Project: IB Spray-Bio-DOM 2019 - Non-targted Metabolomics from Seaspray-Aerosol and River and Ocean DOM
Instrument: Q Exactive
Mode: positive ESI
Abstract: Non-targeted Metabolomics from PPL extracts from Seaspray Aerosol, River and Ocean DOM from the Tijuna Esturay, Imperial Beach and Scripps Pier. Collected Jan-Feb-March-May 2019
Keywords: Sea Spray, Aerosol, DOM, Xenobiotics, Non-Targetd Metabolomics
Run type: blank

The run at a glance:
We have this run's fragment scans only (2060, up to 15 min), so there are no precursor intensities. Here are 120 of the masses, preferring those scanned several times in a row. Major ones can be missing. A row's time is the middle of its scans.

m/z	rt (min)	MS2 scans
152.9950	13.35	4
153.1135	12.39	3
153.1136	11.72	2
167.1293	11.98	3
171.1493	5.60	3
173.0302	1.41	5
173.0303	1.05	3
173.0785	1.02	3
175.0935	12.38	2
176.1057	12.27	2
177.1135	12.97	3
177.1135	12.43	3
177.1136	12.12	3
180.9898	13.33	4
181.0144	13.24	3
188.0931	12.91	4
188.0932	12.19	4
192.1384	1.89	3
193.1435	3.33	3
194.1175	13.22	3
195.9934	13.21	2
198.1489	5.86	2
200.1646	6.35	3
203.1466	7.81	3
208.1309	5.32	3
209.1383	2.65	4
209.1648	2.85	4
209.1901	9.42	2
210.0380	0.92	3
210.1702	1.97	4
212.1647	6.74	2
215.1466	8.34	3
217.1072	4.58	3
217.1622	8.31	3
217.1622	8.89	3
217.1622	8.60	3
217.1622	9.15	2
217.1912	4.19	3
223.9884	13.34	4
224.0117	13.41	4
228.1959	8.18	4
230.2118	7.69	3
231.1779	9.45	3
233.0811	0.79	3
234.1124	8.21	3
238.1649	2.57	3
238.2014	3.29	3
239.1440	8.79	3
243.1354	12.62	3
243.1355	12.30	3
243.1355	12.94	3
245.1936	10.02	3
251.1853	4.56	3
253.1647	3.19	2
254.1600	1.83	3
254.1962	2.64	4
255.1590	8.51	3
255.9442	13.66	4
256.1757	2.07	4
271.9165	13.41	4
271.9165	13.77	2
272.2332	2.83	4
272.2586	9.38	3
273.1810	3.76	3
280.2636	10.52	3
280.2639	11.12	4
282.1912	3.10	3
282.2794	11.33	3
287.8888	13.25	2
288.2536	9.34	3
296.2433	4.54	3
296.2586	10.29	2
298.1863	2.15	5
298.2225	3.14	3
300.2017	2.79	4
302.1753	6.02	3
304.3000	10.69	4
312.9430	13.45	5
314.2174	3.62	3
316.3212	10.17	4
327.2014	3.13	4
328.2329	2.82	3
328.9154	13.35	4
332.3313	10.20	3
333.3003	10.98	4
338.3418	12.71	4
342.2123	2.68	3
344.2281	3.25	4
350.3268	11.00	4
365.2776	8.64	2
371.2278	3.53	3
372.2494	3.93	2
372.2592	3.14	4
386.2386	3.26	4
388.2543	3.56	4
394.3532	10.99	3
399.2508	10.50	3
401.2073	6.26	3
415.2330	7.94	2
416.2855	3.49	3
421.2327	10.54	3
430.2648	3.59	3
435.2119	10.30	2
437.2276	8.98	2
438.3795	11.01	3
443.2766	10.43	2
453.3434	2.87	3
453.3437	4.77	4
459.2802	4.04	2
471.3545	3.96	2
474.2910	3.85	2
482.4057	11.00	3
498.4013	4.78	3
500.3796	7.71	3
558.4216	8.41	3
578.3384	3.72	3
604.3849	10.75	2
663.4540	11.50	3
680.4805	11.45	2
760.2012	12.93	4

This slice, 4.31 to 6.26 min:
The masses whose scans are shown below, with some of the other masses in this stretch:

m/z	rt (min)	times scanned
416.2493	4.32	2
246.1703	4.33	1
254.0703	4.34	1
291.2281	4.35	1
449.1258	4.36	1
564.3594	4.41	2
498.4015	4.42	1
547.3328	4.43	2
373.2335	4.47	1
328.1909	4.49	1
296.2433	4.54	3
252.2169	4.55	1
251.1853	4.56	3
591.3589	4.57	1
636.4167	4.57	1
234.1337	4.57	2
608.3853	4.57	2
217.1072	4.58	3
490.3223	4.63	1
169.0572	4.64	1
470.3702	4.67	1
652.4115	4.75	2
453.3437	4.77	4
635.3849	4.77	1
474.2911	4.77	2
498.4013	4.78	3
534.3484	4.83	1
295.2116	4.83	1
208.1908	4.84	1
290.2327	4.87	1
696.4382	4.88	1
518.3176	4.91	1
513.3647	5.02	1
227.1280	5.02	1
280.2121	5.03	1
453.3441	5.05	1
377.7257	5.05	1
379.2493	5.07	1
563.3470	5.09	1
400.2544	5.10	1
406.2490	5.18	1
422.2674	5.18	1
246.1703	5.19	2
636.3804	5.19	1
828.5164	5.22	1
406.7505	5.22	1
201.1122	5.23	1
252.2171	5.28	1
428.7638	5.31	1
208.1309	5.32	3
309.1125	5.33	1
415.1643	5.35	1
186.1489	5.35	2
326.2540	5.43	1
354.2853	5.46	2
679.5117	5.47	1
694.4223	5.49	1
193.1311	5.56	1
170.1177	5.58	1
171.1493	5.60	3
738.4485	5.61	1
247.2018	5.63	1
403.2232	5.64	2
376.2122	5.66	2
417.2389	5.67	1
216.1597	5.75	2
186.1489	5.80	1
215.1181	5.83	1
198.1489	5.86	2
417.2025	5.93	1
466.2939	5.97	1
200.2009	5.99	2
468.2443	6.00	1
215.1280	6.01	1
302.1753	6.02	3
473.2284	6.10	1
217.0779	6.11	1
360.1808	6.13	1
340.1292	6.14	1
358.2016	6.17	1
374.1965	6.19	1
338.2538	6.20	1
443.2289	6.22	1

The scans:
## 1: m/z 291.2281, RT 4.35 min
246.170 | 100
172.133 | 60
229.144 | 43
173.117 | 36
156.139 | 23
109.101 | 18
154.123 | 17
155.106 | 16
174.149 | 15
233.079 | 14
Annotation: Ion C14H31N2O4+, likely [M+NH4]+ of C14H27NO4; structure open.
Peak assignments:
- 246.170 = C12H24NO4+ (loss of C2H7N)
- 174.149 = C9H20NO2+
- 173.117 = C9H17O3+
- 172.133 = C9H18NO2+
- 156.139 = C9H18NO+
- 155.106 = C9H15O2+
- 154.123 = C9H16NO+
- 109.101 = C8H13+

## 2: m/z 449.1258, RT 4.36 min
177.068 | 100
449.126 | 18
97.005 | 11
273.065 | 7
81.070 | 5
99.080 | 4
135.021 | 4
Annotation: Tentatively CCC1(COP(C)(=O)OCC2(CC)COP(C)(=O)OC2)COP(C)(=O)OC1 (C15H31O9P3, [M+H]+). Likely class: Organic phosphonic acids and derivatives.
Ranked candidates for C15H31O9P3 [M+H]+:
- CCC1(COP(C)(=O)OCC2(CC)COP(C)(=O)OC2)COP(C)(=O)OC1, p=68%
- not listed, p=32%
Peak assignments:
- 449.126 = precursor
- 273.065 = C8H19O6P2+
- 177.068 = C7H14O3P+
- 97.005 = CH6O3P+
- 81.070 = C6H9+

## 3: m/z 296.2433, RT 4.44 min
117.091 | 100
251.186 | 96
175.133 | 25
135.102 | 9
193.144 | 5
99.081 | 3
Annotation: Tentatively CCOCC(C)OCC(C)OCC(C)OCC(C)O (C14H30O5, [M+NH4]+). Likely class: Organooxygen compounds.
Ranked candidates for C14H30O5 [M+NH4]+:
- CCOCC(C)OCC(C)OCC(C)OCC(C)O, p=62%
- 2-[2-[2-(2-ethoxypropoxy)propoxy]propoxy]propan-1-ol, CCOC(C)COC(C)COC(C)COC(C)CO, p=6%
- not listed, p=32%
Peak assignments:
- 251.186 = C12H27O5+ (loss of C2H7N)
- 193.144 = C9H21O4+
- 135.102 = C6H15O3+
- 117.091 = C6H13O2+

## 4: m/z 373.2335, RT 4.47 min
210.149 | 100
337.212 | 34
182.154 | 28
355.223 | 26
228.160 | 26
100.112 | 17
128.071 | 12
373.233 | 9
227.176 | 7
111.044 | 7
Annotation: Tentatively O=C(O)CCCCC(=O)NCCCCCCNC(=O)CCCCC(=O)O or a related isomer (C18H32N2O6, [M+H]+). Likely class: Carboxylic acids and derivatives.
Ranked candidates for C18H32N2O6 [M+H]+:
- O=C(O)CCCCC(=O)NCCCCCCNC(=O)CCCCC(=O)O, p=25%
- not listed, p=75%
Peak assignments:
- 373.233 = precursor
- 355.223 = C18H31N2O5+ (loss of H2O)
- 337.212 = C18H29N2O4+ (loss of 2 H2O)
- 228.160 = C12H22NO3+
- 227.176 = C12H23N2O2+
- 210.149 = C12H20NO2+
- 182.154 = C11H20NO+
- 128.071 = C6H10NO2+
- 111.044 = C6H7O2+
- 100.112 = C6H14N+

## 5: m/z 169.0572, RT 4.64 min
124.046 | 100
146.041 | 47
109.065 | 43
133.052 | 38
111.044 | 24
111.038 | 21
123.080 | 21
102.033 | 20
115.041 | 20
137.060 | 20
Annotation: Fragments with one fitting formula: 123.080 C8H11O+, 109.065 C7H9O+.

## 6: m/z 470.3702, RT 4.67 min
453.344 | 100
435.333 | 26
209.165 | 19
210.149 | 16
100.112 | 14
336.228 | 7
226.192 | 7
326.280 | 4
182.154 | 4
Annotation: Tentatively O=C1CCCCC(=O)NCCCCCCNC(=O)CCCCC(=O)NCCCCCCN1 (C24H44N4O4, [M+NH4]+). Likely class: Lactams.
Ranked candidates for C24H44N4O4 [M+NH4]+:
- O=C1CCCCC(=O)NCCCCCCNC(=O)CCCCC(=O)NCCCCCCN1, p=68%
- not listed, p=32%
Peak assignments:
- 453.344 = C24H45N4O4+ (loss of NH3)
- 435.333 = C24H43N4O3+ (loss of H2O + NH3)
- 226.192 = C12H24N3O+
- 210.149 = C12H20NO2+
- 209.165 = C12H21N2O+
- 100.112 = C6H14N+

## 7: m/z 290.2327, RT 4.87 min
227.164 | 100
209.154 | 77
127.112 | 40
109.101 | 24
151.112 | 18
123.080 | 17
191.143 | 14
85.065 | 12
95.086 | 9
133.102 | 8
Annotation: Ion formula probably C15H32NO4+.
Peak assignments:
- 227.164 = C13H23O3+
- 209.154 = C13H21O2+
- 191.143 = C13H19O+
- 151.112 = C10H15O+
- 133.102 = C10H13+
- 127.112 = C8H15O+
- 123.080 = C8H11O+
- 109.101 = C8H13+
- 95.086 = C7H11+
- 85.065 = C5H9O+

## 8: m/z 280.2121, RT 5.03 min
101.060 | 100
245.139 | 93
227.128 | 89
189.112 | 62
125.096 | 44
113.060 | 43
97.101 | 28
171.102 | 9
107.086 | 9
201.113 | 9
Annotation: Ion formula probably C13H30NO5+.

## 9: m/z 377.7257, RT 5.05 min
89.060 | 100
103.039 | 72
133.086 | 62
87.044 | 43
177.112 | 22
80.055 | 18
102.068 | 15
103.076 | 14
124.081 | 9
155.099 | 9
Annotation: Fragments with one fitting formula: 133.086 C6H13O3+, 103.076 C5H11O2+, 103.039 C4H7O3+, 89.060 C4H9O2+, 87.044 C4H7O2+. Often a marker: 133.086 (polyethylene glycol unit), 89.060 (polyethylene glycol unit); isomers are possible.

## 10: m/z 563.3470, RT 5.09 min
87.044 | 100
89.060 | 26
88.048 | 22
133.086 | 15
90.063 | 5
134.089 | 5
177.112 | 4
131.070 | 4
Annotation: Ion C24H52NO13+, likely [M+NH4]+ of C24H48O13; structure open. The selected precursor is its M+1 isotope peak.

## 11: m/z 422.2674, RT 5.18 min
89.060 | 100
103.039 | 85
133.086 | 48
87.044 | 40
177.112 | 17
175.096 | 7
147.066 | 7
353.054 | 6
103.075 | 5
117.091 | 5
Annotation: Tentative formulas, best first: C20H41NO6P+, score 0.34. Fragments with one fitting formula: 133.086 C6H13O3+, 117.091 C6H13O2+, 103.075 C5H11O2+, 103.039 C4H7O3+, 89.060 C4H9O2+, 87.044 C4H7O2+. Often a marker: 133.086 (polyethylene glycol unit), 89.060 (polyethylene glycol unit); isomers are possible.

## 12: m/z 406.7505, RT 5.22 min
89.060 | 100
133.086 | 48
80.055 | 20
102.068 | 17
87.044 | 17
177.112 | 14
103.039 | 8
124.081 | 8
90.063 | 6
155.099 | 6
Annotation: Fragments with one fitting formula: 133.086 C6H13O3+, 103.039 C4H7O3+, 89.060 C4H9O2+, 87.044 C4H7O2+. Often a marker: 133.086 (polyethylene glycol unit), 89.060 (polyethylene glycol unit); isomers are possible.

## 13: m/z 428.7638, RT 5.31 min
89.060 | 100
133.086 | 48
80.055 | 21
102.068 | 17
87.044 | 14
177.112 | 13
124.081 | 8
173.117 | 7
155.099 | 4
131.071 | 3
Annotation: Fragments with one fitting formula: 173.117 C9H17O3+, 133.086 C6H13O3+, 89.060 C4H9O2+, 87.044 C4H7O2+. Often a marker: 133.086 (polyethylene glycol unit), 89.060 (polyethylene glycol unit); isomers are possible.

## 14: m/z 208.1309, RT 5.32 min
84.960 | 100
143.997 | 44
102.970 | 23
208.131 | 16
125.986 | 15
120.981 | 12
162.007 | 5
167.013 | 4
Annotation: Ion formula C10H19NNaO2+; adduct and structure open. This ion alone may not settle the call. Some main peaks are unassigned, so the spectrum may be mixed.

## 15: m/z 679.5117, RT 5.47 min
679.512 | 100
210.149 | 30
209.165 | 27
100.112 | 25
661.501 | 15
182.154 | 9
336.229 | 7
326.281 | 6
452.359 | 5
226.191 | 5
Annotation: Tentatively O=C1CCCCC(=O)NCCCCCCNC(=O)CCCCC(=O)NCCCCCCNC(=O)CCCCC(=O)NCCCCCCN1 or a related isomer (C36H66N6O6, [M+H]+). Likely class: Lactams.
Ranked candidates for C36H66N6O6 [M+H]+:
- O=C1CCCCC(=O)NCCCCCCNC(=O)CCCCC(=O)NCCCCCCNC(=O)CCCCC(=O)NCCCCCCN1, p=35%
- not listed, p=65%
Peak assignments:
- 679.512 = precursor
- 661.501 = C36H65N6O5+ (loss of H2O)
- 452.359 = C24H46N5O3+
- 336.229 = C18H30N3O3+
- 326.281 = C18H36N3O2+
- 226.191 = C12H24N3O+
- 210.149 = C12H20NO2+
- 209.165 = C12H21N2O+
- 182.154 = C11H20NO+
- 100.112 = C6H14N+

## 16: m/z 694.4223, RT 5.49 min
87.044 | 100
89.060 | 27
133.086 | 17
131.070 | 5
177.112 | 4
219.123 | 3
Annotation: Ion C30H64NO16+, likely [M+NH4]+ of C30H60O16; structure open. Likely class: Organooxygen compounds.
Ranked candidates for C30H60O16 [M+NH4]+:
- CC(=O)OCCOCCOCCOCCOCCOCCOCCOCCOCCOCCOCCOCCOCCOCCO (in silico), p=18%
- not listed, p=82%
Peak assignments:
- 177.112 = C8H17O4+
- 133.086 = C6H13O3+
- 131.070 = C6H11O3+
- 89.060 = C4H9O2+
- 87.044 = C4H7O2+

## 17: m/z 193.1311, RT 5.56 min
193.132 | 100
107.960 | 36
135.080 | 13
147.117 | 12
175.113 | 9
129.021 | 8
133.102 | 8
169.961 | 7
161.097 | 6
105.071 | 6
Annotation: Ion formula C9H18N2NaO+; adduct and structure open. This ion alone may not settle the call.

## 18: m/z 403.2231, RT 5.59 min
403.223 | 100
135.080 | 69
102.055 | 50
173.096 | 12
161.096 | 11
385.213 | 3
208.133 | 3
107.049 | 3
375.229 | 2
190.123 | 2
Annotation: Ion C22H31N2O5+, likely [M+H]+ of C22H30N2O5; structure open. Likely class: Benzene and substituted derivatives.
Ranked candidates for C22H30N2O5 [M+H]+:
- CC(C)(c1ccc(OCC(O)CN)cc1)c1ccc(OCC(O)CNC=O)cc1 (in silico), p=12%
- not listed, p=88%
Peak assignments:
- 403.223 = precursor
- 385.213 = C22H29N2O4+ (loss of H2O)
- 208.133 = C12H18NO2+
- 173.096 = C12H13O+
- 161.096 = C11H13O+
- 135.080 = C9H11O+
- 102.055 = C4H8NO2+

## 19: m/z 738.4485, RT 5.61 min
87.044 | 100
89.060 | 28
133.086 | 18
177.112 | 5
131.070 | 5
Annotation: Ion C32H68NO17+, likely [M+NH4]+ of C32H64O17; structure open. Likely class: Organooxygen compounds.
Ranked candidates for C32H64O17 [M+NH4]+:
- CC(=O)OCCOCCOCCOCCOCCOCCOCCOCCOCCOCCOCCOCCOCCOCCOCCO, p=44%
- not listed, p=56%
Peak assignments:
- 177.112 = C8H17O4+
- 133.086 = C6H13O3+
- 131.070 = C6H11O3+
- 89.060 = C4H9O2+
- 87.044 = C4H7O2+

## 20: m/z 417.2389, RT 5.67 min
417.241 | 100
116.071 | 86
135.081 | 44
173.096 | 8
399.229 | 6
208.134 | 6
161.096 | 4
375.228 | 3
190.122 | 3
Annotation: Ion C23H33N2O5+, likely [M+H]+ of C23H32N2O5; structure open. Likely class: Benzene and substituted derivatives.
Ranked candidates for C23H32N2O5 [M+H]+:
- CC(=O)NCC(O)COc1ccc(C(C)(C)c2ccc(OCC(O)CN)cc2)cc1 (in silico), p=16%
- not listed, p=84%
Peak assignments:
- 417.241 = precursor
- 399.229 = C23H31N2O4+ (loss of H2O)
- 208.134 = C12H18NO2+
- 173.096 = C12H13O+
- 161.096 = C11H13O+
- 135.081 = C9H11O+
- 116.071 = C5H10NO2+

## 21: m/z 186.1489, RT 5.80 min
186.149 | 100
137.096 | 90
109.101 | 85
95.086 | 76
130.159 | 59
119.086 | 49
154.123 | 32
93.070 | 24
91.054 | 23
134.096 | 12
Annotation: Ion formula C10H20NO2+; adduct and structure open.
Peak assignments:
- 186.149 = precursor
- 154.123 = C9H16NO+ (loss of CH4O)
- 137.096 = C9H13O+
- 134.096 = C9H12N+
- 130.159 = C8H20N+ (loss of C2O2)
- 119.086 = C9H11+
- 109.101 = C8H13+ (loss of C2H7NO2)
- 95.086 = C7H11+ (loss of C3H9NO2)
- 93.070 = C7H9+
- 91.054 = C7H7+

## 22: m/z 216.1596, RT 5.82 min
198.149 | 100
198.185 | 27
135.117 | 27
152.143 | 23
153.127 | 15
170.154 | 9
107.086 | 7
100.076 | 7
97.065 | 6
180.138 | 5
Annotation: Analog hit: a known compound | CCCC(C)CC(CN)CC(=O)O | [M+H]+ | delta +27.9949 | +CO. Formula C11H21NO3, [M+H]+. The formula is firmer than the structure.
Peak assignments:
- 198.149 = C11H20NO2+ (loss of H2O)
- 180.138 = C11H18NO+ (loss of 2 H2O)
- 170.154 = C10H20NO+ (loss of CH2O2)
- 153.127 = C10H17O+ (loss of CH5NO2)
- 152.143 = C10H18N+ (loss of CH2O2 + H2O)
- 135.117 = C10H15+
- 107.086 = C8H11+
- 100.076 = C5H10NO+
- 97.065 = C6H9O+

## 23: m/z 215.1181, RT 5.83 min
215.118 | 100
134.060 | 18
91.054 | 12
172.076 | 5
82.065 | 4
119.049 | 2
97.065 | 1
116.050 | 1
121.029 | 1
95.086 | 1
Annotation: Ion C13H15N2O+, likely [M+H]+ of C13H14N2O; structure open.
Ranked candidates for C13H14N2O [M+H]+:
- N#CCCCCN1Cc2ccccc2C1=O (in silico), p=20%
- O=C1c2ccccc2CN=C2CCCCN12 (in silico), p=3%
- not listed, p=77%
Peak assignments:
- 215.118 = precursor
- 172.076 = C11H10NO+ (loss of C2H5N)
- 134.060 = C8H8NO+ (loss of C5H7N)
- 119.049 = C8H7O+ (loss of C5H8N2)
- 116.050 = C8H6N+ (loss of C5H9NO)
- 97.065 = C6H9O+
- 95.086 = C7H11+
- 91.054 = C7H7+
- 82.065 = C5H8N+

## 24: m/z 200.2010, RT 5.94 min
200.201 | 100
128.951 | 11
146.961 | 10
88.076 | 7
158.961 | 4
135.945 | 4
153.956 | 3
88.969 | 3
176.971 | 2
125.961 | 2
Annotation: Ion C12H26NO+, likely [M+H]+ of C12H25NO; structure open.

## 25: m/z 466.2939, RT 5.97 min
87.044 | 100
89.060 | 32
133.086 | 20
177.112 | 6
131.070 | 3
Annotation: Tentative formulas, best first: C22H45NO7P+, score 0.51. Under C22H45NO7P+: assigned product ions: 177.112 C8H17O4+, 133.086 C6H13O3+, 89.060 C4H9O2+, 87.044 C4H7O2+.

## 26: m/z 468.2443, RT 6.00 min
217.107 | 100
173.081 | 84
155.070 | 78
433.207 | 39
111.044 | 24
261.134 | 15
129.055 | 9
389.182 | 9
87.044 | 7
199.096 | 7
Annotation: Ion C20H38NO11+, likely [M+NH4]+ of C20H34O11; structure open. Likely class: Carboxylic acids and derivatives.
Ranked candidates for C20H34O11 [M+NH4]+:
- O=C(O)CCCCC(=O)OCCOCCOCCOCCOC(=O)CCCCC(=O)O, p=7%
- O=C(CCCCC(=O)OCCOCCOC(=O)CCCCC(=O)OCCO)OCCO (in silico), p=5%
- not listed, p=88%
Peak assignments:
- 433.207 = C20H33O10+ (loss of H2O + NH3)
- 261.134 = C12H21O6+
- 217.107 = C10H17O5+
- 199.096 = C10H15O4+
- 173.081 = C8H13O4+
- 155.070 = C8H11O3+
- 129.055 = C6H9O3+
- 111.044 = C6H7O2+
- 87.044 = C4H7O2+

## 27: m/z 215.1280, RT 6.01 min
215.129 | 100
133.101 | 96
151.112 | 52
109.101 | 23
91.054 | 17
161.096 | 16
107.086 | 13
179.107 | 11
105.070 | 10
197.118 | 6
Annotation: Tentative: 2-Undecenedioic acid (C11H18O4, [M+H]+), C(CCCCCC=CC(=O)O)CC(=O)O, or a close isomer. In shorthand, FA 11:2;O2. (Fatty Acyls).
Peak assignments:
- 215.129 = precursor
- 151.112 = C10H15O+ (loss of CH2O2 + H2O)
- 133.101 = C10H13+
- 109.101 = C8H13+
- 107.086 = C8H11+
- 105.070 = C8H9+
- 91.054 = C7H7+

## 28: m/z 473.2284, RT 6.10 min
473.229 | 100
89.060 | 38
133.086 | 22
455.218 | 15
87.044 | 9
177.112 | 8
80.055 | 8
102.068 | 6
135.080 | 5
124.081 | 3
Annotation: Tentative formulas, best first: C25H33N2O7+, score 0.90. Top candidate: [M+H]+ of C25H32N2O7. Under C25H33N2O7+: fragments: 455.218 C25H31N2O6+, 135.080 C9H11O+, 87.044 C4H7O2+. Losses from the precursor: H2O to 455.218.

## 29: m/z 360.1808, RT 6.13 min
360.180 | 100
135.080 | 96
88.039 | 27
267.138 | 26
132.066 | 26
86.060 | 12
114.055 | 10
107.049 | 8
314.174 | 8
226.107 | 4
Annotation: Ion C20H26NO5+, likely [M+H]+ of C20H25NO5; structure open. Likely class: Benzene and substituted derivatives.
Ranked candidates for C20H25NO5 [M+H]+:
- CC(C)(c1ccc(O)cc1)c1ccc(OCC(O)CNCC(=O)O)cc1 (in silico), p=16%
- not listed, p=84%
Peak assignments:
- 360.180 = precursor
- 267.138 = C18H19O2+ (loss of C2H7NO3)
- 226.107 = C11H16NO4+
- 135.080 = C9H11O+
- 132.066 = C5H10NO3+
- 114.055 = C5H8NO2+
- 107.049 = C7H7O+
- 88.039 = C3H6NO2+
- 86.060 = C4H8NO+

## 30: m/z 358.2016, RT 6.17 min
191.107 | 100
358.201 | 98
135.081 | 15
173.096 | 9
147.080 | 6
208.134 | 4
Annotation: Ion formula C21H28NO4+; adduct and structure open. Likely class: Benzene and substituted derivatives.
Peak assignments:
- 358.201 = precursor
- 191.107 = C12H15O2+
- 173.096 = C12H13O+
- 147.080 = C10H11O+
- 135.081 = C9H11O+

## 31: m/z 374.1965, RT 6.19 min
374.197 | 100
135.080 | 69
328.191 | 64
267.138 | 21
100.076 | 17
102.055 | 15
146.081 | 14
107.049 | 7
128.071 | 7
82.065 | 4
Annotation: Ion C21H28NO5+, likely [M+H]+ of C21H27NO5; structure open. Likely class: Benzene and substituted derivatives.
Ranked candidates for C21H27NO5 [M+H]+:
- CC(NCC(O)COc1ccc(C(C)(C)c2ccc(O)cc2)cc1)C(=O)O (in silico), p=13%
- not listed, p=87%
Peak assignments:
- 374.197 = precursor
- 328.191 = C20H26NO3+ (loss of CH2O2)
- 267.138 = C18H19O2+
- 146.081 = C6H12NO3+
- 135.080 = C9H11O+
- 128.071 = C6H10NO2+
- 107.049 = C7H7O+
- 102.055 = C4H8NO2+
- 100.076 = C5H10NO+
- 82.065 = C5H8N+

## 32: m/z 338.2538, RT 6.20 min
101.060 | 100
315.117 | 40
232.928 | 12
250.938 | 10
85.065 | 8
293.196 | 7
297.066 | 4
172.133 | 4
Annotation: Ion C16H36NO6+, likely [M+NH4]+ of C16H32O6; structure open.
Peak assignments:
- 293.196 = C14H29O6+ (loss of C2H7N)
- 101.060 = C5H9O2+
- 85.065 = C5H9O+

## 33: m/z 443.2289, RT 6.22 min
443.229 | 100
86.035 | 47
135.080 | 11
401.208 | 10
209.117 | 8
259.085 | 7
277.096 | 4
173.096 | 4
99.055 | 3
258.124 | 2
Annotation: Ion C23H31N4O5+, likely [M+H]+ of C23H30N4O5; structure open.
Peak assignments:
- 443.229 = precursor
- 401.208 = C22H29N2O5+ (loss of CH2N2)
- 258.124 = C14H16N3O2+
- 209.117 = C12H17O3+
- 173.096 = C12H13O+
- 135.080 = C9H11O+
- 99.055 = C4H7N2O+

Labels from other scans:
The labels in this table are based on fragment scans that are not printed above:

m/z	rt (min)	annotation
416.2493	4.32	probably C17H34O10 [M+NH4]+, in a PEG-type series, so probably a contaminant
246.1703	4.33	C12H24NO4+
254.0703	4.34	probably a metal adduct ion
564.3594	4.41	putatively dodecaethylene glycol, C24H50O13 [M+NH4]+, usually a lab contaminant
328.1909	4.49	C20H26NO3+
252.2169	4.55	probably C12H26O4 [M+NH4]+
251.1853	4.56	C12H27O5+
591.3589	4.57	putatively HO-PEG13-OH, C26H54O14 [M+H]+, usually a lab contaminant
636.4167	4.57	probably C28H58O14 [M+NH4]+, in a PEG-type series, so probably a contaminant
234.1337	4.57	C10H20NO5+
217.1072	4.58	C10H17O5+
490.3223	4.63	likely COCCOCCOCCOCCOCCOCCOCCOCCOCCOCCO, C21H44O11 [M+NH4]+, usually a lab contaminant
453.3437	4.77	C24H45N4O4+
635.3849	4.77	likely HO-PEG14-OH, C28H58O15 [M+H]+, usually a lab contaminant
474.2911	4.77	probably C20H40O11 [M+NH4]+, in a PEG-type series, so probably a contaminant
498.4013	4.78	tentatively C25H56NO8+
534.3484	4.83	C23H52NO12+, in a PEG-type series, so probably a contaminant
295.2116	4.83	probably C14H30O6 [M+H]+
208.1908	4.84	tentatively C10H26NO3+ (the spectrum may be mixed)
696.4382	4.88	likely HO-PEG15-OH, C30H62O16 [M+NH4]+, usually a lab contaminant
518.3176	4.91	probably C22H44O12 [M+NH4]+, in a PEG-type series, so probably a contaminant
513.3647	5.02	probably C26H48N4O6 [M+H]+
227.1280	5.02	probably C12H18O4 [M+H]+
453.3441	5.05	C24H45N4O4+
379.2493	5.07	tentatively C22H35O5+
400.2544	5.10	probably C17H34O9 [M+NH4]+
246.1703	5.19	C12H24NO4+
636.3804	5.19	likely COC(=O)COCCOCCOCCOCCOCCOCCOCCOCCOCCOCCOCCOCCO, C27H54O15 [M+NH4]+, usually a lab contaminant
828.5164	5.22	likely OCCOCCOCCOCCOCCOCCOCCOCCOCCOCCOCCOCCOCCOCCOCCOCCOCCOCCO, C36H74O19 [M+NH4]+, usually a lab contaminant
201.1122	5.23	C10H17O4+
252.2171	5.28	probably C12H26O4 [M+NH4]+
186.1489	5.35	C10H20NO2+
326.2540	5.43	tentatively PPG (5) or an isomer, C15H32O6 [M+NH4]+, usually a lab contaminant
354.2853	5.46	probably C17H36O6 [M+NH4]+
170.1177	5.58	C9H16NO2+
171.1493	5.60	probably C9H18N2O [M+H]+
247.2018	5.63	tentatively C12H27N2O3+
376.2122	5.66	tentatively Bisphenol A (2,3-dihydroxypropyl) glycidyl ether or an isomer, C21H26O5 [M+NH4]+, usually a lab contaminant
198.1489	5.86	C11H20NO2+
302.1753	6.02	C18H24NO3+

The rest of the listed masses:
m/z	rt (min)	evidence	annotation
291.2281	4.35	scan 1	probably C14H27NO4 [M+NH4]+
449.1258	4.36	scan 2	tentatively CCC1(COP(C)(=O)OCC2(CC)COP(C)(=O)OC2)COP(C)(=O)OC1, C15H31O9P3 [M+H]+, usually a lab contaminant
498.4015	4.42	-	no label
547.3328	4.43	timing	probably [M+H]+ of the molecule that gives 564.3594 (putatively dodecaethylene glycol), usually a lab contaminant
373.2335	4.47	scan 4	tentatively O=C(O)CCCCC(=O)NCCCCCCNC(=O)CCCCC(=O)O or an isomer, C18H32N2O6 [M+H]+, usually a lab contaminant
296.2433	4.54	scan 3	tentatively CCOCC(C)OCC(C)OCC(C)OCC(C)O, C14H30O5 [M+NH4]+, usually a lab contaminant
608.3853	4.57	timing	probably [M+NH4]+ of the molecule that gives 591.3589 (putatively HO-PEG13-OH), usually a lab contaminant
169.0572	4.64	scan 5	no label
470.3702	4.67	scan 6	tentatively O=C1CCCCC(=O)NCCCCCCNC(=O)CCCCC(=O)NCCCCCCN1, C24H44N4O4 [M+NH4]+, usually a lab contaminant
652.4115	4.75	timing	probably [M+NH4]+ of the molecule that gives 635.3849 (likely HO-PEG14-OH), usually a lab contaminant
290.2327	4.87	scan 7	tentatively C15H32NO4+
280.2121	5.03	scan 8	tentatively C13H30NO5+
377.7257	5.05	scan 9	no label
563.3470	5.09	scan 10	perhaps an isotope peak of C24H52NO13+
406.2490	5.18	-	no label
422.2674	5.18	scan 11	no label
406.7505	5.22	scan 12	no label
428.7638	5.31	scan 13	no label
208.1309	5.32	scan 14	probably C10H19NNaO2+ (the spectrum may be mixed)
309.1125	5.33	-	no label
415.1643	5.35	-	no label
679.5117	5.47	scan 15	tentatively O=C1CCCCC(=O)NCCCCCCNC(=O)CCCCC(=O)NCCCCCCNC(=O)CCCCC(=O)NCCCCCCN1 or an isomer, C36H66N6O6 [M+H]+, usually a lab contaminant
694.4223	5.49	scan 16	probably C30H60O16 [M+NH4]+, in a PEG-type series, so probably a contaminant
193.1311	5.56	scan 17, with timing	probably [M+Na]+ of the molecule that gives 171.1493 (C9H18N2O)
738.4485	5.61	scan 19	probably C32H64O17 [M+NH4]+, in a PEG-type series, so probably a contaminant
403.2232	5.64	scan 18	probably C22H30N2O5 [M+H]+
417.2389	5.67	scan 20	probably C23H32N2O5 [M+H]+
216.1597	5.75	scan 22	probably C11H21NO3 [M+H]+
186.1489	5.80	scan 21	C10H20NO2+
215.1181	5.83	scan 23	probably C13H14N2O [M+H]+
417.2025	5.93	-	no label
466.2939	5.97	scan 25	no label
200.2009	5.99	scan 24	probably C12H25NO [M+H]+
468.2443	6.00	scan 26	probably C20H34O11 [M+NH4]+
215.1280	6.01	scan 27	tentatively 2-Undecenedioic acid or an isomer, C11H18O4 [M+H]+
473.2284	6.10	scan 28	no label
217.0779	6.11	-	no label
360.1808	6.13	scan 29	probably C20H25NO5 [M+H]+
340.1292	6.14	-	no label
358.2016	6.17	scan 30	C21H28NO4+
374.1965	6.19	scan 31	probably C21H27NO5 [M+H]+
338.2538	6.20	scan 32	probably C16H32O6 [M+NH4]+
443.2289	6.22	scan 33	probably C23H30N4O5 [M+H]+

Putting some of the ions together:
- At 4.41 min, 2 masses probably come from one molecule, putatively dodecaethylene glycol (C24H50O13), usually a lab contaminant: 564.3594 [M+NH4]+ and 547.3328 [M+H]+.
- At 4.57 min, 2 masses probably come from one molecule, putatively HO-PEG13-OH (C26H54O14), usually a lab contaminant: 591.3589 [M+H]+ and 608.3853 [M+NH4]+.
- At 4.77 min, 2 masses probably come from one molecule, likely HO-PEG14-OH (C28H58O15), usually a lab contaminant: 635.3849 [M+H]+ and 652.4115 [M+NH4]+.
- At 5.60 min, 2 masses probably come from one molecule, C9H18N2O: 171.1493 [M+H]+ and 193.1311 [M+Na]+.